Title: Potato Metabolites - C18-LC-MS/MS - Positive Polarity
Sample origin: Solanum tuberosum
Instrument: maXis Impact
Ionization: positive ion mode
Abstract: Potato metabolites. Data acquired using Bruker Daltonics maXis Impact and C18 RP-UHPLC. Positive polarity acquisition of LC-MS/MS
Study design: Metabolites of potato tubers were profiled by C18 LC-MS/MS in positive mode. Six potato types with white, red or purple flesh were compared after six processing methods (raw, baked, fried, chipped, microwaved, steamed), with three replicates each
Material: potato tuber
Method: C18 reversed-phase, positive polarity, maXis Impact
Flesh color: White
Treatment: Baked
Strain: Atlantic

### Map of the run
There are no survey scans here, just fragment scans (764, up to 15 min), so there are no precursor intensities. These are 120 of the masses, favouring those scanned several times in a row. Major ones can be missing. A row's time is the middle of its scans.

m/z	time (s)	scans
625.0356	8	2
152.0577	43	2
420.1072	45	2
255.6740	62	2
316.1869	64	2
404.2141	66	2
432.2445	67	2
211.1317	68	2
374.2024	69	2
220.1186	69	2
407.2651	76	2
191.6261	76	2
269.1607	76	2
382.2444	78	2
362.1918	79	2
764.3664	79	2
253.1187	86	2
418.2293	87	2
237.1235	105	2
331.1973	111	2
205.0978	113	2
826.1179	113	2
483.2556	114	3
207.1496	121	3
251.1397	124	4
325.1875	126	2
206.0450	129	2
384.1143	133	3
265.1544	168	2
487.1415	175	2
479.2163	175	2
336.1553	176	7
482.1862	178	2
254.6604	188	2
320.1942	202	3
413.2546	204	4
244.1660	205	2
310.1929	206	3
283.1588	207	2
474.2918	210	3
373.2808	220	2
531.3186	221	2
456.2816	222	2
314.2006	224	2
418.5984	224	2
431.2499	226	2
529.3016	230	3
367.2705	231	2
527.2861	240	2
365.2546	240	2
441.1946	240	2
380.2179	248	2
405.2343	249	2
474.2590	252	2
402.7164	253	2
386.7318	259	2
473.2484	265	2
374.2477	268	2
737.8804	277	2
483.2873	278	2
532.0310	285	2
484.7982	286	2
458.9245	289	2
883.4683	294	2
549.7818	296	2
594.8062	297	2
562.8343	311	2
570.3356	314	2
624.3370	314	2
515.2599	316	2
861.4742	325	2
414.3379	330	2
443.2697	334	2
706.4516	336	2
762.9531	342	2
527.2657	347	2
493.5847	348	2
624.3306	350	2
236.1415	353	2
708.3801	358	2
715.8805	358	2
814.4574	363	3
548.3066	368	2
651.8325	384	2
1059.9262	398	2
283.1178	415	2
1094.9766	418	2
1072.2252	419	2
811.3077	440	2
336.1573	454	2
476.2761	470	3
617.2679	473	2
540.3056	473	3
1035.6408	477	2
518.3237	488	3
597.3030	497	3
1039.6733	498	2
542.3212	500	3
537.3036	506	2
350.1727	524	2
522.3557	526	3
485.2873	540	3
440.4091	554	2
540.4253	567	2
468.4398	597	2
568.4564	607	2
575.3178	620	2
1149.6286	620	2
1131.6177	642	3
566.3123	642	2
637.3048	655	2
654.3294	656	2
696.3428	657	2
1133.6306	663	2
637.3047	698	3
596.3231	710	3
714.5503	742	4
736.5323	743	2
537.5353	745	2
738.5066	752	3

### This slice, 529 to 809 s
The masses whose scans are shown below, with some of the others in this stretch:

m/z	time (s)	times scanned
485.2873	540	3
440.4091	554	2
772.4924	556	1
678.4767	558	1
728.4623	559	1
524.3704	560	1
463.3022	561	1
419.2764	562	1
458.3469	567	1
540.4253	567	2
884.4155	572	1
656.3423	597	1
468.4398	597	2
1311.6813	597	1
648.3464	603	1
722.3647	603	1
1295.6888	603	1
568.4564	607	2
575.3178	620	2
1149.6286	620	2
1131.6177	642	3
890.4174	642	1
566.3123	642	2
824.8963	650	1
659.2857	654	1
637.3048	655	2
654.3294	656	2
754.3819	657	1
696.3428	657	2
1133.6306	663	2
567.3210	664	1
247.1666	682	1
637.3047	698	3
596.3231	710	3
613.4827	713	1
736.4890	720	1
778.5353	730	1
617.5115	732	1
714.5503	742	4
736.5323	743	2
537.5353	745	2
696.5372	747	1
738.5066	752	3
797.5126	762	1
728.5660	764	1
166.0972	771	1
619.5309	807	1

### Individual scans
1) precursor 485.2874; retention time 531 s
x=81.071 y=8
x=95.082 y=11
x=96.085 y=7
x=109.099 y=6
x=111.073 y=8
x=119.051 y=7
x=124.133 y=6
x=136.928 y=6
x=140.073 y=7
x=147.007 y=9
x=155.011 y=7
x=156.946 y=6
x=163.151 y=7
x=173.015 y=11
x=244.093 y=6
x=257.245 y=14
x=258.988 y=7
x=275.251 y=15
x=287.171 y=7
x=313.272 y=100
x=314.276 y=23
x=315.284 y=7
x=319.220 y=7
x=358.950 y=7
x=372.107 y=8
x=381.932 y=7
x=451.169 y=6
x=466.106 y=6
Probably LPG 16:0, C22H45O9P, as [M+H]+. (p = 0.74).
Assigned peaks: 155.011 = C3H8O5P+ | 313.272 = C19H37O3+ (C3H9O6P lost)

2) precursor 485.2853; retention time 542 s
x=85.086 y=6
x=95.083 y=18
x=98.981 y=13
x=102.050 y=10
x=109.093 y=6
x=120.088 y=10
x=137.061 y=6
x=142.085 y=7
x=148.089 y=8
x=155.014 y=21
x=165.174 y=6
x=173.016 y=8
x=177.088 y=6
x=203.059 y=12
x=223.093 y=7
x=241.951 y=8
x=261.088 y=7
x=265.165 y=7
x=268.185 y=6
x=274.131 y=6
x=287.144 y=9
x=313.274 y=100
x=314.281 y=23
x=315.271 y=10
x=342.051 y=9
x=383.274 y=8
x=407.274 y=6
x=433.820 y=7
Probably LPG 16:0, C22H45O9P, as [M+H]+. (p = 0.74).
Assigned peaks: 137.061 = C8H9O2+ | 261.088 = C11H18O5P+ | 265.165 = C12H25O6+ | 313.274 = C19H37O3+ (C3H9O6P lost)

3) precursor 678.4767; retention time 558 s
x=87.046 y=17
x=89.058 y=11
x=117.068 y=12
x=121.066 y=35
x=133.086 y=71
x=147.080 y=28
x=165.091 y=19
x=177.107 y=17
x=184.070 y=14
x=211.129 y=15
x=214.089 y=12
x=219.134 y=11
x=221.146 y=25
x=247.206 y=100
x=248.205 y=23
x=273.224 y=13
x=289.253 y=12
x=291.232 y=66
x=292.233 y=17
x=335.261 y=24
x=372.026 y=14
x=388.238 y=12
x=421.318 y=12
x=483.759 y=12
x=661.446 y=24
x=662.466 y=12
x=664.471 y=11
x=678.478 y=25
Best ion formula, uncertain: C35H68NO11+. (p = 0.74).
Assigned peaks: 121.066 = C8H9O+ | 133.086 = C6H13O3+ | 147.080 = C10H11O+ | 165.091 = C10H13O2+ | 247.206 = C17H27O+ | 289.253 = C20H33O+ | 291.232 = C19H31O2+ | 421.318 = C22H45O7+ | 661.446 = C35H65O11+ (NH3 lost) | 678.478 = precursor

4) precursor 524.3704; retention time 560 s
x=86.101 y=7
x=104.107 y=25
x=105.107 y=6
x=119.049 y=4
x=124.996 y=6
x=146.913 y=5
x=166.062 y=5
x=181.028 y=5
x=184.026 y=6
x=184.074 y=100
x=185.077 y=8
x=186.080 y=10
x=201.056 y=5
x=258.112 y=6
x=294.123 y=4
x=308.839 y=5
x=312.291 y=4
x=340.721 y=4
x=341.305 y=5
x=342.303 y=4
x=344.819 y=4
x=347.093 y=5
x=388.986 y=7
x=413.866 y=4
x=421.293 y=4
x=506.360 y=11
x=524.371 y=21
Fragments are those of a lysophosphatidylcholine. Mass fits LPC 18:0, C26H54NO7P, as [M+H]+.
Assigned peaks: 104.107 = C5H14NO+ | 119.049 = C8H7O+ | 166.062 = C5H13NO3P+ | 184.074 = C5H15NO4P+ | 312.291 = C19H38NO2+ | 341.305 = C21H41O3+ (C5H14NO4P lost) | 342.303 = C20H40NO3+ (C6H15O4P lost) | 506.360 = C26H53NO6P+ (H2O lost) | 524.371 = precursor

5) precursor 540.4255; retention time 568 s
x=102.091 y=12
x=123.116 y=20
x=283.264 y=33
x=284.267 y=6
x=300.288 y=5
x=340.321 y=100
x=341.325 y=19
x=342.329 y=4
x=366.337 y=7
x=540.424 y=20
Ion C31H58NO6+, likely [M+H]+ of C31H57NO6; structure open. (p = 0.81).
Assigned peaks: 102.091 = C5H12NO+ | 123.116 = C9H15+ | 283.264 = C18H35O2+ | 300.288 = C18H38NO2+ | 340.321 = C21H42NO2+ | 366.337 = C23H44NO2+ (C8H14O4 lost) | 540.424 = precursor
Candidates for C31H57NO6 [M+H]+, with the chance of each: CCCCCCCCCCCCCCCC(=O)OCCN1C(C)(C)CC(OC(=O)CCC(=O)O)CC1(C)C (in silico): 23% | something else: 77%

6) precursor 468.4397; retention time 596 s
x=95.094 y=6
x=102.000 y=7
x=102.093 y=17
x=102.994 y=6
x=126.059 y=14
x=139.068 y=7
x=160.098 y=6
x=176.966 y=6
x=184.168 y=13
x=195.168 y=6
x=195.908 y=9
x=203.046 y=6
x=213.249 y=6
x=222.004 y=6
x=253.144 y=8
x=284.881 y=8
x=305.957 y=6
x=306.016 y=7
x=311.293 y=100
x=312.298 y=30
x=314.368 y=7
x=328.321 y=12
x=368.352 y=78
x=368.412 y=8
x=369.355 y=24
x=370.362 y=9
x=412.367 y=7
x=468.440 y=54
Ion formula C29H58NO3+; adduct and structure open. This scan alone may not settle the call. (p = 0.95).
Assigned peaks: 160.098 = C7H14NO3+ | 184.168 = C11H22NO+ | 311.293 = C20H39O2+ (C9H19NO lost) | 328.321 = C20H42NO2+ (C9H16O lost) | 368.352 = C23H46NO2+ (C6H12O lost) | 468.440 = precursor

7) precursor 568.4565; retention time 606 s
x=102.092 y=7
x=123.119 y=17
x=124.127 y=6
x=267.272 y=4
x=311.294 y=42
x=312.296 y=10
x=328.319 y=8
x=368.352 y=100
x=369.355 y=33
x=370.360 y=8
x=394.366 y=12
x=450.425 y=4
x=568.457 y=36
Ion C33H62NO6+, likely [M+H]+ of C33H61NO6; structure open. (p = 0.82).
Assigned peaks: 102.092 = C5H12NO+ | 311.294 = C20H39O2+ | 328.319 = C20H42NO2+ | 368.352 = C23H46NO2+ | 394.366 = C25H48NO2+ (C8H14O4 lost) | 568.457 = precursor
Candidates for C33H61NO6 [M+H]+, with the chance of each: CCCCCCCCCCCCCCCCCC(=O)OCCN1C(C)(C)CC(OC(=O)CCC(=O)O)CC1(C)C (in silico): 21% | something else: 79%

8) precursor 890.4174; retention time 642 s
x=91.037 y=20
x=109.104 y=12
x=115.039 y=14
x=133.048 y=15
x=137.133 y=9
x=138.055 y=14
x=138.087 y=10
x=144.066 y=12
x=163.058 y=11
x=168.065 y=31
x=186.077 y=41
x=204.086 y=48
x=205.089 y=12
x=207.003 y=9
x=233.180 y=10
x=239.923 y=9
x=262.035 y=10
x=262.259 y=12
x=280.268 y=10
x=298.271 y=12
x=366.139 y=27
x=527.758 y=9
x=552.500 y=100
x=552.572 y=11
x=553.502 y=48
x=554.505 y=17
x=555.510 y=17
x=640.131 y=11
Fragments with one fitting formula: 137.133 C10H17+, 115.039 C5H7O3+.

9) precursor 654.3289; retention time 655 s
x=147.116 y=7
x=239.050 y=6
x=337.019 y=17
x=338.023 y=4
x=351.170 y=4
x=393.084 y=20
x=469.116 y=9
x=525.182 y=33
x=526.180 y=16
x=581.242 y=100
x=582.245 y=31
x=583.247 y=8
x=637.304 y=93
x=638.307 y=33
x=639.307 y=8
Ranked ion formulas (unconfirmed): C38H48F3NO3P+ 0.10. Mass differences fit NH3 to 637.304.

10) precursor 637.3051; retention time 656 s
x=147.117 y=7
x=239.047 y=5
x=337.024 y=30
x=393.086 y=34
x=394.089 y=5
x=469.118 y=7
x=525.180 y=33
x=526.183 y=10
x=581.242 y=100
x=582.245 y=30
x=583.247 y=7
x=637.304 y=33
Best ion formula, uncertain: C33H51O8P2+. (p = 0.58).
Assigned peaks: 147.117 = C11H15+ | 393.086 = C15H23O8P2+ | 469.118 = C21H27O8P2+ (C12H24 lost) | 525.180 = C25H35O8P2+ (C8H16 lost) | 581.242 = C29H43O8P2+ (C4H8 lost) | 637.304 = precursor

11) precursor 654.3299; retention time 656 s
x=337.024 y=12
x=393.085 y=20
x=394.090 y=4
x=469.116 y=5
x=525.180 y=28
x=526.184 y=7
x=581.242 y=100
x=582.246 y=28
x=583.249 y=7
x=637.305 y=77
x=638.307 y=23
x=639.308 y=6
Ranked ion formulas (unconfirmed): C36H48NO10+ 0.25. Mass differences fit NH3 to 637.305.

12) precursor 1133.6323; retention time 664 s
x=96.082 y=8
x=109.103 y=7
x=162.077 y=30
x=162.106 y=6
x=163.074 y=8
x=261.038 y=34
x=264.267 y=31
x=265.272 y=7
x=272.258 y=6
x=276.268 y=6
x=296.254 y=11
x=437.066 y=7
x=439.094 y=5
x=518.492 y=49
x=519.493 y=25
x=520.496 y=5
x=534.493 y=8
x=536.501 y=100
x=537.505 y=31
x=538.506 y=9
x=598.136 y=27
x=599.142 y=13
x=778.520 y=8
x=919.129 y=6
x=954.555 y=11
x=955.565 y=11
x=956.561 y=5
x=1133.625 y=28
Fragments with one fitting formula: 109.103 C8H13+, 96.082 C6H10N+.

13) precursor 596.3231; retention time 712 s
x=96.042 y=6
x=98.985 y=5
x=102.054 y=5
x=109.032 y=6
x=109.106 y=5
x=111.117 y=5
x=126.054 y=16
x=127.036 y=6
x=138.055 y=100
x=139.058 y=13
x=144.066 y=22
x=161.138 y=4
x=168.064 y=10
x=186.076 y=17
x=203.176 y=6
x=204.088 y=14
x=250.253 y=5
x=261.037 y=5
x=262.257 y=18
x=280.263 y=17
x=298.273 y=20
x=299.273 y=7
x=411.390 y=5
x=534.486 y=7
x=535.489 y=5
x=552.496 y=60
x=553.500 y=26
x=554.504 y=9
Fragments with one fitting formula: 144.066 C6H10NO3+, 102.054 C4H8NO2+.

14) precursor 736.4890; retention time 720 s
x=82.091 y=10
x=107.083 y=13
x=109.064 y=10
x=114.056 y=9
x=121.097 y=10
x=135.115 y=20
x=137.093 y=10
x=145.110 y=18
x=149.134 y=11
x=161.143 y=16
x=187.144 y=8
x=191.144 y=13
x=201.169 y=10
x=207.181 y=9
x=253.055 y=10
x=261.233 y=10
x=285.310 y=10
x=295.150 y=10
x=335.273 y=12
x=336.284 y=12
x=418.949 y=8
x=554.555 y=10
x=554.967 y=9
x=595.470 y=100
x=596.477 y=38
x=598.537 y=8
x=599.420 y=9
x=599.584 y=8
Fragments are those of a phosphatidylethanolamine. Mass fits PE 36:6, C41H70NO8P, as [M+H]+.
Assigned peaks: 109.064 = C7H9O+ | 114.056 = C5H8NO2+ | 191.144 = C13H19O+ | 295.150 = C23H19+ | 596.477 = C35H67NO4P+ (C6H4O4 lost) | 599.420 = C37H60O4P+ (C4H11NO4 lost)

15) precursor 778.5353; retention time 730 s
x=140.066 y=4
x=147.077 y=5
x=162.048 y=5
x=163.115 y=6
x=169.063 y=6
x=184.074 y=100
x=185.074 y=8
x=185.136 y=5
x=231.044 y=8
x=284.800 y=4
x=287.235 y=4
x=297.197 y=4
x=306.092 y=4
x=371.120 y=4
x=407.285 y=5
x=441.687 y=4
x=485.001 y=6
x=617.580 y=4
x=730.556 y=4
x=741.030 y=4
PC 36:6, C44H76NO8P, [M+H]+; phosphatidylcholine by its class-specific fragments.
Assigned peaks: 169.063 = C5H14O4P+ | 184.074 = C5H15NO4P+ | 287.235 = C20H31O+

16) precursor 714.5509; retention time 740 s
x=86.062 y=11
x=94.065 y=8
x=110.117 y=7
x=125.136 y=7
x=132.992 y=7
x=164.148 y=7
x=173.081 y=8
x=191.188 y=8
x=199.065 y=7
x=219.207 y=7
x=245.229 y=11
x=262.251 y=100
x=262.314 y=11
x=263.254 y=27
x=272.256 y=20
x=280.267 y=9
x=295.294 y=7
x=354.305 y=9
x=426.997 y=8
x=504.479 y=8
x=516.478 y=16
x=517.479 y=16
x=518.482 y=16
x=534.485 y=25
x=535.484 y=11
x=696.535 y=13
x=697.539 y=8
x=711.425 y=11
Probably HexCer 34:2;O3, C40H75NO9, as [M+H]+. (p = 0.74).
Assigned peaks: 94.065 = C6H8N+ | 173.081 = C8H13O4+ | 262.251 = C18H32N+ | 272.256 = C16H34NO2+ | 504.479 = C33H62NO2+ | 516.478 = C34H62NO2+ (C6H14O7 lost) | 518.482 = C30H64NO5+ (C10H12O4 lost) | 534.485 = C34H64NO3+ (C6H12O6 lost) | 535.484 = C38H63O+ | 696.535 = C40H74NO8+ (H2O lost)

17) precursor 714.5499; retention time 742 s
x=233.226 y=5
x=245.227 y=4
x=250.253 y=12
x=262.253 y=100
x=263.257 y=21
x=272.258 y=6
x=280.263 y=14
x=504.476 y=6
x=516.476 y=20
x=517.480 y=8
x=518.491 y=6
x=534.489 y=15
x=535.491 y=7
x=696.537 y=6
A weak lead: HexCer 34:2;O3, C40H75NO9, [M+H]+. (p = 0.53).
Assigned peaks: 233.226 = C17H29+ | 245.227 = C18H29+ | 250.253 = C17H32N+ | 262.253 = C18H32N+ | 272.258 = C16H34NO2+ | 280.263 = C18H34NO+ | 504.476 = C33H62NO2+ | 516.476 = C34H62NO2+ (C6H14O7 lost) | 518.491 = C34H64NO2+ (C6H12O7 lost) | 534.489 = C34H64NO3+ (C6H12O6 lost) | 696.537 = C40H74NO8+ (H2O lost)

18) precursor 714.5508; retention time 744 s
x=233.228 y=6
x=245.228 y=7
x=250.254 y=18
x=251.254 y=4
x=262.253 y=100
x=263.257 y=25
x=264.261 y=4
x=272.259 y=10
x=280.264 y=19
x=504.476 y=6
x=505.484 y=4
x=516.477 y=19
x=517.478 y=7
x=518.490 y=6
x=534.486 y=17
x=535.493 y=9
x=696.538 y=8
A weak lead: HexCer 34:2;O3, C40H75NO9, [M+H]+. (p = 0.53).
Assigned peaks: 233.228 = C17H29+ | 245.228 = C18H29+ | 250.254 = C17H32N+ | 262.253 = C18H32N+ | 272.259 = C16H34NO2+ | 280.264 = C18H34NO+ | 504.476 = C33H62NO2+ | 516.477 = C34H62NO2+ (C6H14O7 lost) | 518.490 = C34H64NO2+ (C6H12O7 lost) | 534.486 = C34H64NO3+ (C6H12O6 lost) | 696.538 = C40H74NO8+ (H2O lost)

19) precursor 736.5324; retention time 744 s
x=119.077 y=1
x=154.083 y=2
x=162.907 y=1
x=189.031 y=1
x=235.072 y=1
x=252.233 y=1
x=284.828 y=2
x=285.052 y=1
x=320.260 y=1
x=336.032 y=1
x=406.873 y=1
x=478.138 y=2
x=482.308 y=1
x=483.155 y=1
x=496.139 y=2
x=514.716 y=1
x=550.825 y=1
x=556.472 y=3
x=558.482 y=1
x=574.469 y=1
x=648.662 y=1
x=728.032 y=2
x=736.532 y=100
Appears at about the same time as scan 16, and together they fit one molecule, C40H75NO9, as [M+H]+ there and [M+Na]+ here. So this ion is probably C40H75NNaO9+.

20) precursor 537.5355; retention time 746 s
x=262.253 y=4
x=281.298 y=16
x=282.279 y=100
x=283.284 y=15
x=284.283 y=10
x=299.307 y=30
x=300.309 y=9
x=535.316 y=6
[M+H]+ of C34H68N2O2; a weak lead is N-[2-(hexadecanoylamino)ethyl]hexadecanamide, CCCCCCCCCCCCCCCC(=O)NCCNC(=O)CCCCCCCCCCCCCCC or something close to it. (p = 0.65). Class: Fatty Acyls.
Assigned peaks: 262.253 = C18H32N+ | 282.279 = C18H36NO+ | 299.307 = C18H39N2O+

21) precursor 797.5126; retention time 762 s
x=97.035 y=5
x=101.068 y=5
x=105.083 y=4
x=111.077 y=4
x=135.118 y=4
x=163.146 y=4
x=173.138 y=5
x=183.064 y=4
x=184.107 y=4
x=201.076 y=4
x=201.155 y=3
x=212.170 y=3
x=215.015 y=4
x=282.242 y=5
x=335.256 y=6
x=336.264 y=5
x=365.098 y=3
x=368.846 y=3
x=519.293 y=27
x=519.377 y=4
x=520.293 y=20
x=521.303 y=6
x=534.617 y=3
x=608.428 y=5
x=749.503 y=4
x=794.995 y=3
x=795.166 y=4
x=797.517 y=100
Fragments with one fitting formula: 173.138 C7H17N4O+, 135.118 C10H15+.

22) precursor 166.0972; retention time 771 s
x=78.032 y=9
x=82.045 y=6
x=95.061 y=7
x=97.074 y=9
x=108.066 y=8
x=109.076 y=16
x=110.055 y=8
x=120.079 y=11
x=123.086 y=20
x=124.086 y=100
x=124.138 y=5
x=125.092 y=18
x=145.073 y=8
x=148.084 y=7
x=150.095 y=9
Ranked ion formulas (unconfirmed): C8H12N3O+ 0.63. If right, neutral C8H11N3O, [M+H]+. Under C8H12N3O+: fragment formulas: 124.086 C6H10N3+, 109.076 C6H9N2+, 95.061 C5H7N2+. Mass differences fit C2H2O to 124.086.

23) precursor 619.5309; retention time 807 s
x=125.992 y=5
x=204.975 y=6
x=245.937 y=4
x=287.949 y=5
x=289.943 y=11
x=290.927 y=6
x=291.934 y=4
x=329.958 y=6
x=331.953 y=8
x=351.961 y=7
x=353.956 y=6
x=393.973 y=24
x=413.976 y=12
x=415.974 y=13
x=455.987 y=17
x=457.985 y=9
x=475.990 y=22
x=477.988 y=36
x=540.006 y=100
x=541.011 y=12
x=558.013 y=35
Best ion formula, uncertain: C39H71O5+. Much of the strong signal is not assigned to this ion.

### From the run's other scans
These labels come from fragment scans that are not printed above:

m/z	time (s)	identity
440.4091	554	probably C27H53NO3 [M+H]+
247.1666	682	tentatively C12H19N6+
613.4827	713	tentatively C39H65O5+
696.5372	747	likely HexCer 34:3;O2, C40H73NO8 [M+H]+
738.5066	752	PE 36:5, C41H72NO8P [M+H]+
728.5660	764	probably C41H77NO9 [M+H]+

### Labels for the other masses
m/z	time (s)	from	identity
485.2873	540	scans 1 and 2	likely LPG 16:0, C22H45O9P [M+H]+
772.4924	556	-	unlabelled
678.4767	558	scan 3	tentatively C35H68NO11+
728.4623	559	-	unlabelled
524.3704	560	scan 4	LPC 18:0, C26H54NO7P [M+H]+
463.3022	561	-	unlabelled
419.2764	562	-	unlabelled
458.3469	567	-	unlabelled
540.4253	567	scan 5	probably C31H57NO6 [M+H]+
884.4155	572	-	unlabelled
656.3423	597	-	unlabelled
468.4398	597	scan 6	probably C29H58NO3+
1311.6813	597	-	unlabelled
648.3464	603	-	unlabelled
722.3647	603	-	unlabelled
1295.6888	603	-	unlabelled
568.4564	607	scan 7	probably C33H61NO6 [M+H]+
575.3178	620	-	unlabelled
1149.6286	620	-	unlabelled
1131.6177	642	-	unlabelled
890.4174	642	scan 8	unlabelled
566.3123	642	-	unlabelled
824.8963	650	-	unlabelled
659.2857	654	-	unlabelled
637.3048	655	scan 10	tentatively C33H51O8P2+
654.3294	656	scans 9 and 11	unlabelled
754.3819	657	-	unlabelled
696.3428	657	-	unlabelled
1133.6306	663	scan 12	unlabelled
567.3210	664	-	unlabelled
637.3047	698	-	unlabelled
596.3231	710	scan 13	unlabelled
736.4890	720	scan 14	PE 36:6, C41H70NO8P [M+H]+
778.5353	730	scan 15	PC 36:6, C44H76NO8P [M+H]+
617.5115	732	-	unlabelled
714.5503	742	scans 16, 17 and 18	likely HexCer 34:2;O3, C40H75NO9 [M+H]+
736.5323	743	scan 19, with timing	probably [M+Na]+ of the molecule that gives 714.5503 (likely HexCer 34:2;O3)
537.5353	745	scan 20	tentatively N-[2-(hexadecanoylamino)ethyl]hexadecanamide or an isomer, C34H68N2O2 [M+H]+, usually a lab contaminant
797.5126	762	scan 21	unlabelled
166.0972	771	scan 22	unlabelled
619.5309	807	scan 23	tentatively C39H71O5+ (the spectrum may be mixed)

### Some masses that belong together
- At 742 s, 2 masses probably come from one molecule, likely HexCer 34:2;O3 (C40H75NO9): 714.5503 [M+H]+ and 736.5323 [M+Na]+.